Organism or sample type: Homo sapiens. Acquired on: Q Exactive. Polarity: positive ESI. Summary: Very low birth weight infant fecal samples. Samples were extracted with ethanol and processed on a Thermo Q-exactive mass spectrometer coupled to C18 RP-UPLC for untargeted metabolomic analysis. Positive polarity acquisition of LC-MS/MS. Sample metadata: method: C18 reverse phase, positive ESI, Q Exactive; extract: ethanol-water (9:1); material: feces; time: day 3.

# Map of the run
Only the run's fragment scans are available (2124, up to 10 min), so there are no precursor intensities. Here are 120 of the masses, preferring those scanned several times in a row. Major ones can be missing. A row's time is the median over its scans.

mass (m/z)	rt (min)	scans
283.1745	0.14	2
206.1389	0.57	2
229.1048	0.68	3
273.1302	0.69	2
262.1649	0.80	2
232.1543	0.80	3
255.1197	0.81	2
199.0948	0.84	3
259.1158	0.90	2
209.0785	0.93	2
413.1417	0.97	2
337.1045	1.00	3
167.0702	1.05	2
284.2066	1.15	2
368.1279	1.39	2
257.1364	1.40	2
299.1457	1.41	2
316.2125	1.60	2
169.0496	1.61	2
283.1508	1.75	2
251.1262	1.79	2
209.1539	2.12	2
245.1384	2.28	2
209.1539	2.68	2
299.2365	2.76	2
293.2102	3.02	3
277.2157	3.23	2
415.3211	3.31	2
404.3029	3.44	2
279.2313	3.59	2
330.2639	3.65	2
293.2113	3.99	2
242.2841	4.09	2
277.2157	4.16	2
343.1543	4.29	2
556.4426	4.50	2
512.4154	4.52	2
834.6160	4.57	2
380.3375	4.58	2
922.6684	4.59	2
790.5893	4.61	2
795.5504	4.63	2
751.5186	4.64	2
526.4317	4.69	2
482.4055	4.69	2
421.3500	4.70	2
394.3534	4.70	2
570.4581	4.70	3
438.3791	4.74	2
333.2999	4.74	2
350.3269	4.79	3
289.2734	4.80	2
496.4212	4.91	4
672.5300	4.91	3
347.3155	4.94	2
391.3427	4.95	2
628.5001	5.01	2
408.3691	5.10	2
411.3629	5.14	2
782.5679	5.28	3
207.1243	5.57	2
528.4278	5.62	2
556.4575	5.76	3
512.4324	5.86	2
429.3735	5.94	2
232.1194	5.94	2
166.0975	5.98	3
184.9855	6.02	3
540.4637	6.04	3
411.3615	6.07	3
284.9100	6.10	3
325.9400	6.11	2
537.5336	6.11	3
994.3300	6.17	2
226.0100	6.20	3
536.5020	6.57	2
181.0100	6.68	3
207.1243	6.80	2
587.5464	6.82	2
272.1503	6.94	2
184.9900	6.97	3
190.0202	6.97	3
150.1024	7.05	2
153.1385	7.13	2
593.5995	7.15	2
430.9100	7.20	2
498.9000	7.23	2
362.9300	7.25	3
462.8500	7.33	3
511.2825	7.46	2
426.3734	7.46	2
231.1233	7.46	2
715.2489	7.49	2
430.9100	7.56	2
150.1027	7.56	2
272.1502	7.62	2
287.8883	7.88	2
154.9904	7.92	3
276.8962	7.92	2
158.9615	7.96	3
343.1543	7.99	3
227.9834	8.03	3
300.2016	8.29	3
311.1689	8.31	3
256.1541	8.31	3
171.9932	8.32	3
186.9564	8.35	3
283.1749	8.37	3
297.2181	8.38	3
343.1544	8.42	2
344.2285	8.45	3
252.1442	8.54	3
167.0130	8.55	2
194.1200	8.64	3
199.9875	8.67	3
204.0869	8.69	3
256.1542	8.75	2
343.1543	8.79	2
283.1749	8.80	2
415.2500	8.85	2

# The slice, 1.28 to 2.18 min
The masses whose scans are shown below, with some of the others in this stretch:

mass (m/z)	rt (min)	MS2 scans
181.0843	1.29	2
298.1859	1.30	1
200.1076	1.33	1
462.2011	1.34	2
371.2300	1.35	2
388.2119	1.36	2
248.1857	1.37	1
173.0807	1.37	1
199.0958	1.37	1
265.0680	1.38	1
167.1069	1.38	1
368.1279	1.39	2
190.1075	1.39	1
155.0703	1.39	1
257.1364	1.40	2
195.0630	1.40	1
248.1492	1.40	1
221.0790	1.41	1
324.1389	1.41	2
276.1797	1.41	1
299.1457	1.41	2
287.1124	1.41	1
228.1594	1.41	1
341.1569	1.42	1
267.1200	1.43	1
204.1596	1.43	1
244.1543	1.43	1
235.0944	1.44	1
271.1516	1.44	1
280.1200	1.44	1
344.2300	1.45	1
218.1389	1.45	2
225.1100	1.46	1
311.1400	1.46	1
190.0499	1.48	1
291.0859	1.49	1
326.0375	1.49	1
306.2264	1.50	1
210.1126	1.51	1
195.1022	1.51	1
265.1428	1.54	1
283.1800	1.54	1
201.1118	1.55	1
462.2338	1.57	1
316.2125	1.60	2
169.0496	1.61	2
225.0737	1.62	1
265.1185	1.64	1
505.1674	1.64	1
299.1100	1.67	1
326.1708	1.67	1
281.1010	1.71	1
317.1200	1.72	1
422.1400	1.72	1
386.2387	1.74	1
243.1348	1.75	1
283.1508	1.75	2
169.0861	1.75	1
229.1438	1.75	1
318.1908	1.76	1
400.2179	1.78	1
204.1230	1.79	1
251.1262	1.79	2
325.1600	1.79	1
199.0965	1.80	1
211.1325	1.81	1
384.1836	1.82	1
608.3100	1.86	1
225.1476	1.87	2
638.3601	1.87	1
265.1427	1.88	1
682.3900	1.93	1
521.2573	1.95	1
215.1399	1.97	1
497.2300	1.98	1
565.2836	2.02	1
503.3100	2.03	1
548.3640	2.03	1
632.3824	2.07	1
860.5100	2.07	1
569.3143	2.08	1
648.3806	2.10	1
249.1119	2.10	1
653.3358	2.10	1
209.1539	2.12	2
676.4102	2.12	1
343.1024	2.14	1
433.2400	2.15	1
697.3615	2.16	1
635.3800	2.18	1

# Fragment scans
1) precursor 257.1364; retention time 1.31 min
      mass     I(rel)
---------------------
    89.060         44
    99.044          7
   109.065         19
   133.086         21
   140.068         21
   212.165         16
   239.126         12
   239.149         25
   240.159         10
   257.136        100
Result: Losses from the precursor: H2O to 239.126. By mass alone: 89.060 C4H9O2+. Formula: undetermined. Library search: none.

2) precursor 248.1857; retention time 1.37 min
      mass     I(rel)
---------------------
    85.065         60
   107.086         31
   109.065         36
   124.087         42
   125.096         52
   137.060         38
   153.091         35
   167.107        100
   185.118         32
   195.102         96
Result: Likely formula C12H22O4 ([M+NH4]+, ion C12H26NO4+).
Peaks: m/z 85.065 C5H9O+ (loss of C7H17NO3); m/z 107.086 C8H11+; m/z 109.065 C7H9O+; m/z 125.096 C8H13O+; m/z 153.091 C9H13O2+; m/z 167.107 C10H15O2+; m/z 185.118 C10H17O3+

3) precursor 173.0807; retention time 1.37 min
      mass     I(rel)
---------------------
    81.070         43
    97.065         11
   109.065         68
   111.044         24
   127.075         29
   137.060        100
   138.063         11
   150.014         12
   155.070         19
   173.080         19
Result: Ion formula C8H13O4+; adduct and structure open.
Peaks: m/z 81.070 C6H9+ (loss of C2H4O4); m/z 97.065 C6H9O+ (loss of C2H4O3); m/z 109.065 C7H9O+ (loss of CH2O2 + H2O); m/z 111.044 C6H7O2+ (loss of C2H6O2); m/z 127.075 C7H11O2+ (loss of CH2O2); m/z 137.060 C8H9O2+ (loss of 2 H2O); m/z 155.070 C8H11O3+ (loss of H2O); m/z 173.080 C8H13O4+ precursor

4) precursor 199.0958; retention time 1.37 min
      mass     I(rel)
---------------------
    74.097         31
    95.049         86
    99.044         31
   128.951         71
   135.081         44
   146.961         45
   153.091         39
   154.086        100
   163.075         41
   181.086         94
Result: Likely formula C10H14O4 ([M+H]+, ion C10H15O4+).
Peaks: m/z 95.049 C6H7O+ (loss of C4H8O3); m/z 99.044 C5H7O2+ (loss of C5H8O2); m/z 135.081 C9H11O+ (loss of CH2O2 + H2O); m/z 153.091 C9H13O2+ (loss of CH2O2); m/z 163.075 C10H11O2+ (loss of 2 H2O); m/z 181.086 C10H13O3+ (loss of H2O)
Candidates for C10H14O4 [M+H]+, with the chance of each: 0.35 1-(2-methyl-5-oxooxolan-2-yl)pentane-1,4-dione, CC(=O)CCC(=O)C1(C)CCC(=O)O1; 0.06 2-(3-carboxy-2-hydroxypropyl)-3-methyl-2-cyclopentenone, CC1=C(CC(O)CC(=O)O)C(=O)CC1; 0.04 Stagonolide d, CC1OC(=O)CCC(O)C=CC2OC12; 0.55 other

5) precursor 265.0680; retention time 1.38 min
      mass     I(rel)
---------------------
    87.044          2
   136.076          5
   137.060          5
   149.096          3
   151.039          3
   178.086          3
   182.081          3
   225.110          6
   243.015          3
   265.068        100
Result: By mass alone: 87.044 C4H7O2+. Formula: undetermined. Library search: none.

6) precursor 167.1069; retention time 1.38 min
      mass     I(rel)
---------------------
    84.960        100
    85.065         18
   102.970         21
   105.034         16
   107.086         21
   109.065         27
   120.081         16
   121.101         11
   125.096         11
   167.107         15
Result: Losses from the precursor: C2H2O to 125.096, CH2O2 to 121.101, C2H4O2 to 107.086. By mass alone: 121.101 C9H13+, 120.081 C8H10N+, 107.086 C8H11+. Formula: undetermined. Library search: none.

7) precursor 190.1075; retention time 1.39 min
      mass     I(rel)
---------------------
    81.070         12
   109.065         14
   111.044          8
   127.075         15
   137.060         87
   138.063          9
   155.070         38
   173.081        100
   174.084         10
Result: Ion formula C8H16NO4+; adduct and structure open.
Peaks: m/z 81.070 C6H9+ (loss of C2H7NO4); m/z 109.065 C7H9O+; m/z 111.044 C6H7O2+; m/z 127.075 C7H11O2+ (loss of CH5NO2); m/z 137.060 C8H9O2+ (loss of 2 H2O + NH3); m/z 155.070 C8H11O3+ (loss of H2O + NH3); m/z 173.081 C8H13O4+ (loss of NH3)

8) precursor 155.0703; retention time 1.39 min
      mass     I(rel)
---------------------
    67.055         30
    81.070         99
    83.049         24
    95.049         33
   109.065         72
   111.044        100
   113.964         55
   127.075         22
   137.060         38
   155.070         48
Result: Ion formula C8H11O3+; adduct and structure open.
Peaks: m/z 67.055 C5H7+ (loss of C3H4O3); m/z 81.070 C6H9+ (loss of C2H2O3); m/z 83.049 C5H7O+ (loss of C3H4O2); m/z 95.049 C6H7O+ (loss of C2H4O2); m/z 109.065 C7H9O+ (loss of CH2O2); m/z 111.044 C6H7O2+ (loss of C2H4O); m/z 127.075 C7H11O2+ (loss of CO); m/z 137.060 C8H9O2+ (loss of H2O); m/z 155.070 C8H11O3+ precursor

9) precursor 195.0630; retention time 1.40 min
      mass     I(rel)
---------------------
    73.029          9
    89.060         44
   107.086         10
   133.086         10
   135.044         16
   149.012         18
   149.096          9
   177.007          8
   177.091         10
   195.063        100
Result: Ion formula probably C8H12NaO4+.

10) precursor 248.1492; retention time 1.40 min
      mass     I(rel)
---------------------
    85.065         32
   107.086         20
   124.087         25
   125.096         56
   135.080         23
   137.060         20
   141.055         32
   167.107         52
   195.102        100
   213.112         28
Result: Likely formula C11H18O5 ([M+NH4]+, ion C11H22NO5+).
Peaks: m/z 85.065 C5H9O+ (loss of C6H13NO4); m/z 107.086 C8H11+; m/z 125.096 C8H13O+ (loss of C3H9NO4); m/z 135.080 C9H11O+; m/z 137.060 C8H9O2+; m/z 167.107 C10H15O2+; m/z 195.102 C11H15O3+ (loss of 2 H2O + NH3); m/z 213.112 C11H17O4+ (loss of H2O + NH3)

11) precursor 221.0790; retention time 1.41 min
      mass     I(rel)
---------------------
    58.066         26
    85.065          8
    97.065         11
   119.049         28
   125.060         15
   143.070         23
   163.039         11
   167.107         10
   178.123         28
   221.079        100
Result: Elutes with scan 4, and together they fit one molecule, C10H14O4, as [M+H]+ there and [M+Na]+ here. That would make the ion C10H14NaO4+.
Peaks: m/z 85.065 C5H9O+ (loss of C5H5NaO3); m/z 97.065 C6H9O+ (loss of C4H5NaO3); m/z 119.049 C8H7O+; m/z 125.060 C7H9O2+ (loss of C3H5NaO2); m/z 143.070 C7H11O3+ (loss of C3H3NaO); m/z 221.079 C10H14NaO4+ precursor
Candidates for C10H14O4 [M+Na]+, with the chance of each: 0.17 Guaifenesin, COc1ccccc1OCC(O)CO; 0.83 other

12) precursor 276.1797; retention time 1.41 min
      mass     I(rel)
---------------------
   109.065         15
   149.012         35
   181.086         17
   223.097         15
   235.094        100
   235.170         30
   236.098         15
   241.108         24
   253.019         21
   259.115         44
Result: Ion formula C13H26NO5+; adduct and structure open. A better scan would help confirm this. Much of the strong signal is not assigned to this ion.

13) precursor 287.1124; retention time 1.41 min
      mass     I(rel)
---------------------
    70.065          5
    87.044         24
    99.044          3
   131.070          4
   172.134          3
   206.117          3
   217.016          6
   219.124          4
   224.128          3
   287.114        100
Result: By mass alone: 87.044 C4H7O2+, 70.065 C4H8N+. Formula: undetermined. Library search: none.

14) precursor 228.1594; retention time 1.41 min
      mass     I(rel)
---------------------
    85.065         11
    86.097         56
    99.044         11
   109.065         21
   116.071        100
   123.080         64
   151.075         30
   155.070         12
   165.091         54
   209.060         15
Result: Ion formula C12H22NO3+; adduct and structure open.
Peaks: m/z 85.065 C5H9O+ (loss of C7H13NO2); m/z 99.044 C5H7O2+ (loss of C7H15NO); m/z 109.065 C7H9O+ (loss of C5H13NO2); m/z 123.080 C8H11O+ (loss of C4H11NO2); m/z 151.075 C9H11O2+; m/z 155.070 C8H11O3+ (loss of C4H11N); m/z 165.091 C10H13O2+

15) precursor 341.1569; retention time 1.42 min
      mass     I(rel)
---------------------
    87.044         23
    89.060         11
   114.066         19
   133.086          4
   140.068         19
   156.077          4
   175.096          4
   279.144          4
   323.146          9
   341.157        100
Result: Losses from the precursor: H2O to 323.146. By mass alone: 89.060 C4H9O2+, 87.044 C4H7O2+. Formula: undetermined. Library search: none.

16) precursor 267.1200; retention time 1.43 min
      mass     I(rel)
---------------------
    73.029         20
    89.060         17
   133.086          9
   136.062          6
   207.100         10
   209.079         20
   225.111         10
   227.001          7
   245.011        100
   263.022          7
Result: Losses from the precursor: C2H4O2 to 207.100. By mass alone: 89.060 C4H9O2+, 73.029 C3H5O2+. Formula: undetermined. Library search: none.

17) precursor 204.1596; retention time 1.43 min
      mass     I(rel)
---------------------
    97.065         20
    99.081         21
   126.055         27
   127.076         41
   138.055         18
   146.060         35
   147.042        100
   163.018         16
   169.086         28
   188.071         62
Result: Ion formula probably C10H22NO3+. Much of the strong signal is not assigned to this ion.

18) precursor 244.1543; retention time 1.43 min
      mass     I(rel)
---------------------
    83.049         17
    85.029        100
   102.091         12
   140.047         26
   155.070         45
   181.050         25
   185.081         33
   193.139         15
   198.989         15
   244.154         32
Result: Level 3: CAR 5:1 | C12H21NO4 | [M+H]+. The chain is known only by its carbons and double bonds.
Peaks: m/z 83.049 C5H7O+ (loss of C7H15NO3); m/z 85.029 C4H5O2+ (loss of C8H17NO2); m/z 102.091 C5H12NO+ (loss of C7H10O3); m/z 140.047 C7H8O3+•; m/z 155.070 C8H11O3+ (loss of C4H11NO); m/z 185.081 C9H13O4+ (loss of C3H9N); m/z 244.154 C12H22NO4+ precursor

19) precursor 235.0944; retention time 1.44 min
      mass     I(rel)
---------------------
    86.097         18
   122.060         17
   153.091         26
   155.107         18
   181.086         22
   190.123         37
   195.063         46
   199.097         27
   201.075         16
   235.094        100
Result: By mass alone: 155.107 C9H15O2+, 86.097 C5H12N+. Formula: undetermined. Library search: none.

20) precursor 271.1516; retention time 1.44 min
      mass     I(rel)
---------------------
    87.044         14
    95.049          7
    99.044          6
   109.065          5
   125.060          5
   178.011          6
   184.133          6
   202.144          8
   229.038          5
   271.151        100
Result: By mass alone: 87.044 C4H7O2+. Formula: undetermined. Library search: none.

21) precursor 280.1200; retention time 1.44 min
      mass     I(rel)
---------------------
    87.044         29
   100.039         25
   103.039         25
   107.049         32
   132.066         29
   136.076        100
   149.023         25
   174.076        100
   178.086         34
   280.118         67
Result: Likely formula C14H17NO5 ([M+H]+, ion C14H18NO5+).
Peaks: m/z 87.044 C4H7O2+ (loss of C10H11NO3); m/z 100.039 C4H6NO2+ (loss of C10H12O3); m/z 103.039 C4H7O3+ (loss of C10H11NO2); m/z 107.049 C7H7O+ (loss of C7H11NO4); m/z 132.066 C5H10NO3+ (loss of C9H8O2); m/z 136.076 C8H10NO+ (loss of C6H8O4); m/z 149.023 C8H5O3+ (loss of C6H13NO2); m/z 174.076 C7H12NO4+ (loss of C7H6O); m/z 178.086 C10H12NO2+ (loss of C4H6O3); m/z 280.118 C14H18NO5+ precursor

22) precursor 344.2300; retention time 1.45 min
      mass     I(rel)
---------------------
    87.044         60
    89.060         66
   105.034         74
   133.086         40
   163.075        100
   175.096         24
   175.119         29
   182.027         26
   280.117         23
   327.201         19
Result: Likely heptaethylene glycol, OCCOCCOCCOCCOCCOCCOCCO (C14H30O8, [M+NH4]+).
Peaks: m/z 87.044 C4H7O2+; m/z 89.060 C4H9O2+ (*CCOCCO); m/z 105.034 C7H5O+; m/z 133.086 C6H13O3+ (*CCOCCOCCO); m/z 163.075 C10H11O2+; m/z 175.096 C8H15O4+; m/z 327.201 C14H31O8+ (loss of NH3)
Candidates for C14H30O8 [M+NH4]+, with the chance of each: 0.70 heptaethylene glycol, OCCOCCOCCOCCOCCOCCOCCO; 0.30 other

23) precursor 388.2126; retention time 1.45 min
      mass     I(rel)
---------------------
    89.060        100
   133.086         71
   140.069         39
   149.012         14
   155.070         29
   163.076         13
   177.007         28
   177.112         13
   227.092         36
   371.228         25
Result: Ion formula probably C22H30NO5+. A better scan would help confirm this.
Peaks: m/z 155.070 C8H11O3+; m/z 163.076 C10H11O2+; m/z 227.092 C11H15O5+ (loss of C11H15N)

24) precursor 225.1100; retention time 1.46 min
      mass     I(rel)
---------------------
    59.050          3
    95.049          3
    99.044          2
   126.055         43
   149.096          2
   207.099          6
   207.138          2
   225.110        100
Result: Ion formula probably C10H18NaO4+. A better scan would help confirm this.

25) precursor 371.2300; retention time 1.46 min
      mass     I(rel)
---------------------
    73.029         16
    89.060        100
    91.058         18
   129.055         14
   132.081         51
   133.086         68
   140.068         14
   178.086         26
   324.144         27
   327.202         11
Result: Likely Octaethylene glycol, OCCOCCOCCOCCOCCOCCOCCOCCO (C16H34O9, [M+H]+). A better scan would help confirm this.
Peaks: m/z 73.029 C3H5O2+; m/z 89.060 C4H9O2+ (*CCOCCO); m/z 129.055 C6H9O3+; m/z 133.086 C6H13O3+ (*CCOCCOCCO); m/z 327.202 C14H31O8+ (loss of C2H4O)
Candidates for C16H34O9 [M+H]+, with the chance of each: 0.77 Octaethylene glycol, OCCOCCOCCOCCOCCOCCOCCOCCO; 0.23 other

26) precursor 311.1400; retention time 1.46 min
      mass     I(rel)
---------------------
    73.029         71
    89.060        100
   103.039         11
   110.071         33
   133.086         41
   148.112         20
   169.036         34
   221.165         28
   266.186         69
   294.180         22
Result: By mass alone: 148.112 C10H14N+, 103.039 C4H7O3+, 89.060 C4H9O2+, 73.029 C3H5O2+. Formula: undetermined. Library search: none.

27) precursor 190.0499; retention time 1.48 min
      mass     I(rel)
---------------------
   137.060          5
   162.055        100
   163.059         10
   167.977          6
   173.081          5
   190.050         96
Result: Likely formula C10H7NO3 ([M+H]+, ion C10H8NO3+). A better scan would help confirm this.
Peaks: m/z 162.055 C9H8NO2+ (loss of CO); m/z 190.050 C10H8NO3+ precursor
Candidates for C10H7NO3 [M+H]+, with the chance of each: 0.29 Kynurenic acid, O=C(O)c1cc(=O)c2ccccc2[nH]1; 0.12 (8-hydroxyquinolin-2-yl) formate, O=COc1ccc2cccc(O)c2n1; 0.04 (4-oxo-1H-quinolin-2-yl) formate, O=COc1cc(=O)c2ccccc2[nH]1; 0.55 other

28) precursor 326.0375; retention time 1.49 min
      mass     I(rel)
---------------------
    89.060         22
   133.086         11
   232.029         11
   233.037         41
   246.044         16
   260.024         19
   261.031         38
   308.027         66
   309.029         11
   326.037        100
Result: Likely Urothion, CSc1c(C(O)CO)sc2nc3nc(N)[nH]c(=O)c3nc12 (C11H11N5O3S2, [M+H]+).
Peaks: m/z 232.029 C9H6N5OS+ (loss of C2H6O2S); m/z 246.044 C10H8N5OS+ (loss of CH4O2S); m/z 260.024 C10H6N5O2S+; m/z 261.031 C10H7N5O2S+•; m/z 308.027 C11H10N5O2S2+ (loss of H2O); m/z 326.037 C11H12N5O3S2+ precursor
Candidates for C11H11N5O3S2 [M+H]+, with the chance of each: 0.75 Urothion, CSc1c(C(O)CO)sc2nc3nc(N)[nH]c(=O)c3nc12; 0.25 other

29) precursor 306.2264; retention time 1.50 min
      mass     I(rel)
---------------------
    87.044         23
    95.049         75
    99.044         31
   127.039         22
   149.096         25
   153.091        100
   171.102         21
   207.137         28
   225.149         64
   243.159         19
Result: Ion formula probably C15H32NO5+.
Peaks: m/z 87.044 C4H7O2+; m/z 95.049 C6H7O+; m/z 99.044 C5H7O2+; m/z 127.039 C6H7O3+; m/z 149.096 C10H13O+; m/z 153.091 C9H13O2+; m/z 207.137 C13H19O2+; m/z 225.149 C13H21O3+; m/z 243.159 C13H23O4+

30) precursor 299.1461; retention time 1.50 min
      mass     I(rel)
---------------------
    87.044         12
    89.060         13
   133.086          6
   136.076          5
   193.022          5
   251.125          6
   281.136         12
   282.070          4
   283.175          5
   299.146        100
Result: Likely formula C13H24O6 ([M+Na]+, ion C13H24NaO6+). A better scan would help confirm this.
Peaks: m/z 87.044 C4H7O2+; m/z 89.060 C4H9O2+; m/z 133.086 C6H13O3+ (loss of C7H11NaO3); m/z 251.125 C12H20NaO4+ (loss of CH4O2); m/z 281.136 C13H22NaO5+ (loss of H2O); m/z 299.146 C13H24NaO6+ precursor

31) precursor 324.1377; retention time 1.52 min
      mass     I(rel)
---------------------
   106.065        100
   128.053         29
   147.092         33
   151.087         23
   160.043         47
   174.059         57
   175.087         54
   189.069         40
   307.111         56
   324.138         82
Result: Likely CC1(C)SC(CNC(=O)C(N)c2ccccc2)NC1C(=O)O (C15H21N3O3S, [M+H]+). Likely class: Carboxylic acids and derivatives.
Peaks: m/z 106.065 C7H8N+ (*C(N)c1ccccc1); m/z 128.053 C6H10NS+ (loss of C9H12N2O3); m/z 147.092 C9H11N2+ (loss of C6H11NO3S); m/z 151.087 C8H11N2O+ (*NC(=O)C(N)c1ccccc1); m/z 160.043 C6H10NO2S+ (*C1NC(C(=O)O)C(C)(C)S1); m/z 174.059 C7H12NO2S+ (*CC1NC(C(=O)O)C(C)(C)S1); m/z 175.087 C10H11N2O+ (loss of C5H11NO2S); m/z 189.069 C7H13N2O2S+ (*NCC1NC(C(=O)O)C(C)(C)S1); m/z 307.111 C15H19N2O3S+ (loss of NH3); m/z 324.138 C15H22N3O3S+ precursor
Candidates for C15H21N3O3S [M+H]+, with the chance of each: 0.70 CC1(C)SC(CNC(=O)C(N)c2ccccc2)NC1C(=O)O; 0.30 other

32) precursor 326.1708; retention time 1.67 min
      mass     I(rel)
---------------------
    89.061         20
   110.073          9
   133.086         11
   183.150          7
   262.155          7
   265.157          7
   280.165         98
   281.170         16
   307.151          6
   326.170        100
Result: Likely formula C15H23N3O5 ([M+H]+, ion C15H24N3O5+). Likely class: Carboxylic acids and derivatives.
Peaks: m/z 133.086 C6H13O3+ (loss of C9H11N3O2); m/z 183.150 C10H19N2O+ (loss of C5H5NO4); m/z 262.155 C14H20N3O2+ (loss of CH2O2 + H2O); m/z 280.165 C14H22N3O3+ (loss of CH2O2); m/z 326.170 C15H24N3O5+ precursor
Candidates for C15H23N3O5 [M+H]+, with the chance of each: 0.20 O=C(O)CCCCCCCC(=O)NC(Cc1cnc[nH]1)C(=O)O (in silico); 0.80 other

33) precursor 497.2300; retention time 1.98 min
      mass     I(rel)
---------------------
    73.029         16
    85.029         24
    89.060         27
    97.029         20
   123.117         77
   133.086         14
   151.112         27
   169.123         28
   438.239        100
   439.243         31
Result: By mass alone: 123.117 C9H15+, 89.060 C4H9O2+, 85.029 C4H5O2+, 73.029 C3H5O2+. Formula: undetermined. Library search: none.

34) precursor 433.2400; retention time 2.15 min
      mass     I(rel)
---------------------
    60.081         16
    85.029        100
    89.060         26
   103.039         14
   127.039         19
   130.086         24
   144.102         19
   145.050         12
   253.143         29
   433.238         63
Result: Likely formula C20H36N2O6S ([M+H]+, ion C20H37N2O6S+).
Peaks: m/z 60.081 C3H10N+; m/z 85.029 C4H5O2+; m/z 89.060 C4H9O2+; m/z 103.039 C4H7O3+; m/z 127.039 C6H7O3+; m/z 130.086 C6H12NO2+; m/z 144.102 C7H14NO2+; m/z 145.050 C6H9O4+; m/z 253.143 C14H21O4+ (loss of C6H16N2O2S); m/z 433.238 C20H37N2O6S+ precursor
Candidates for C20H36N2O6S [M+H]+, with the chance of each: 0.14 CCCCCC=CC(CC(=O)OC(CC(=O)[O-])C[N+](C)(C)C)SCC(N)C(=O)O (in silico); 0.03 CCCCCC=CC(CC(=O)OC(CCC(=O)[O-])[N+](C)(C)C)SCC(N)C(=O)O (in silico); 0.83 other

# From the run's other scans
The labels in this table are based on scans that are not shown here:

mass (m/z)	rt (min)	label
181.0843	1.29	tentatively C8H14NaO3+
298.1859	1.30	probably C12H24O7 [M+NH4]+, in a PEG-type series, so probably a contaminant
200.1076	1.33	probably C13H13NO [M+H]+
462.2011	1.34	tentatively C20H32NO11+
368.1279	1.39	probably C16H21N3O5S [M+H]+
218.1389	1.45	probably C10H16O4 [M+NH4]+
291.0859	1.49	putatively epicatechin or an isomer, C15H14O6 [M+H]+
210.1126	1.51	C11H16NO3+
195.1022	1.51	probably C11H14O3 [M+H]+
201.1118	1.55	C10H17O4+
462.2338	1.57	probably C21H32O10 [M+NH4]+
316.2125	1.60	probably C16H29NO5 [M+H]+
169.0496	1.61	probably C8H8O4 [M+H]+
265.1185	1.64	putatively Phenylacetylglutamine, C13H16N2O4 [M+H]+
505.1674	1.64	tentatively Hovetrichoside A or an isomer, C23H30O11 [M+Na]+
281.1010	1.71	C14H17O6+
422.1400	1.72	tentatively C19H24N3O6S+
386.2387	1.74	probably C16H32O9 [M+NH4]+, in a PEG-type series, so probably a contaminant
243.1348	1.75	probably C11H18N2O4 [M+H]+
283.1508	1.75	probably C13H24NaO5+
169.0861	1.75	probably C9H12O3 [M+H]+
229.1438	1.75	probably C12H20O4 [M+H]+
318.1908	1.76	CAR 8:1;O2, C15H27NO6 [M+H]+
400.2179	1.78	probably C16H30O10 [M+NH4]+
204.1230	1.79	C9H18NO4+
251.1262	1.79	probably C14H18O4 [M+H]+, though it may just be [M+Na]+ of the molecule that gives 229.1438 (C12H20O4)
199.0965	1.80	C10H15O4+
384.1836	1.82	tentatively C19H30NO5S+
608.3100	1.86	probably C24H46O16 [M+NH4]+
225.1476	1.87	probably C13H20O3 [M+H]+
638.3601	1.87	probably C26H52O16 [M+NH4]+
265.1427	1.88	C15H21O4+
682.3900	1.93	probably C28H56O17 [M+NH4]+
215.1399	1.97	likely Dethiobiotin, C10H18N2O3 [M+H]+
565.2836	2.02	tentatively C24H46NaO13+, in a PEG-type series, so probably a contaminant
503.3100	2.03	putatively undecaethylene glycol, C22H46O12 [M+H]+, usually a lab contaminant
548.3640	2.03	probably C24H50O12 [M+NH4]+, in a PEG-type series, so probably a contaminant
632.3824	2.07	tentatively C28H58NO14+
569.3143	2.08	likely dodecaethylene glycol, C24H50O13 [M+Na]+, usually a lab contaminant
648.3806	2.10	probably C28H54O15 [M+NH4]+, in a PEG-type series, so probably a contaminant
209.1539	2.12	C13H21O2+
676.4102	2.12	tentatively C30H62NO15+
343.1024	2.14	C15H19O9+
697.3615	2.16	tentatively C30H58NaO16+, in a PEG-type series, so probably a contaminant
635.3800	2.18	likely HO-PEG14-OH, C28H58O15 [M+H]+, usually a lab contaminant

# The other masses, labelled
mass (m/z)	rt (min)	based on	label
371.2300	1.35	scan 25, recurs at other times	likely Octaethylene glycol, C16H34O9 [M+H]+, usually a lab contaminant (perhaps background, or a peak's tail)
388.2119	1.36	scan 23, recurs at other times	tentatively C22H30NO5+ (perhaps background, or a peak's tail)
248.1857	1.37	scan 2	probably C12H22O4 [M+NH4]+
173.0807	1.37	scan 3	C8H13O4+
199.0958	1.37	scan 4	probably C10H14O4 [M+H]+
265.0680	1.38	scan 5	no label
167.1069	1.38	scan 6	no label
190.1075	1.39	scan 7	C8H16NO4+
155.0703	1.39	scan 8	C8H11O3+
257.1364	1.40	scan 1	no label
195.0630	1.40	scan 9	tentatively C8H12NaO4+
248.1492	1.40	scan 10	probably C11H18O5 [M+NH4]+
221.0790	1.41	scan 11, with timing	probably [M+Na]+ of the molecule that gives 199.0958 (C10H14O4)
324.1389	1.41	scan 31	likely CC1(C)SC(CNC(=O)C(N)c2ccccc2)NC1C(=O)O, C15H21N3O3S [M+H]+
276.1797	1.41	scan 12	probably C13H26NO5+ (the spectrum may be mixed)
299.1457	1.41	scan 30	probably C13H24O6 [M+Na]+
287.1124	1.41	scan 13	no label
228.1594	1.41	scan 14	C12H22NO3+
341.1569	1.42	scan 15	no label
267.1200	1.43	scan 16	no label
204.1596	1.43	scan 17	tentatively C10H22NO3+ (the spectrum may be mixed)
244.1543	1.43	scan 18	CAR 5:1, C12H21NO4 [M+H]+
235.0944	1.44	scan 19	no label
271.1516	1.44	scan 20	no label
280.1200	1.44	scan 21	probably C14H17NO5 [M+H]+
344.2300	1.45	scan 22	likely heptaethylene glycol, C14H30O8 [M+NH4]+, usually a lab contaminant
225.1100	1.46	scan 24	tentatively C10H18NaO4+
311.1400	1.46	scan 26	no label
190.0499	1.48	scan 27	probably C10H7NO3 [M+H]+
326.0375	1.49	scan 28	likely Urothion, C11H11N5O3S2 [M+H]+
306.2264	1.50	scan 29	tentatively C15H32NO5+
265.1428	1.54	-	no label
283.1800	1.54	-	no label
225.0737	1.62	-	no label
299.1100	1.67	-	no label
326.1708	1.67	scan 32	probably C15H23N3O5 [M+H]+
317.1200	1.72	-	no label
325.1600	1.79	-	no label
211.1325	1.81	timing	probably [M+H-H2O]+ of the molecule that gives 229.1438 (C12H20O4)
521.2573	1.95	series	likely an ethoxylated polymer, in a series with steps of C2H4O
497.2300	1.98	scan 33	no label
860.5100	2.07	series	likely an ethoxylated polymer, in a series with steps of C2H4O
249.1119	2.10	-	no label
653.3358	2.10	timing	probably [M+Na]+ of the molecule that gives 648.3806 (C28H54O15), in a PEG-type series, so probably a contaminant
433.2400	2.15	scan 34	probably C20H36N2O6S [M+H]+

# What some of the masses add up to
- At 1.37 min, 2 masses probably come from one molecule, C10H14O4: 199.0958 [M+H]+ and 221.0790 [M+Na]+.
- At 1.75 min, 2 masses probably come from one molecule, C12H20O4: 229.1438 [M+H]+ and 211.1325 [M+H-H2O]+.
- At 2.10 min, 2 masses probably come from one molecule, C28H54O15, in a PEG-type series, so probably a contaminant: 648.3806 [M+NH4]+ and 653.3358 [M+Na]+.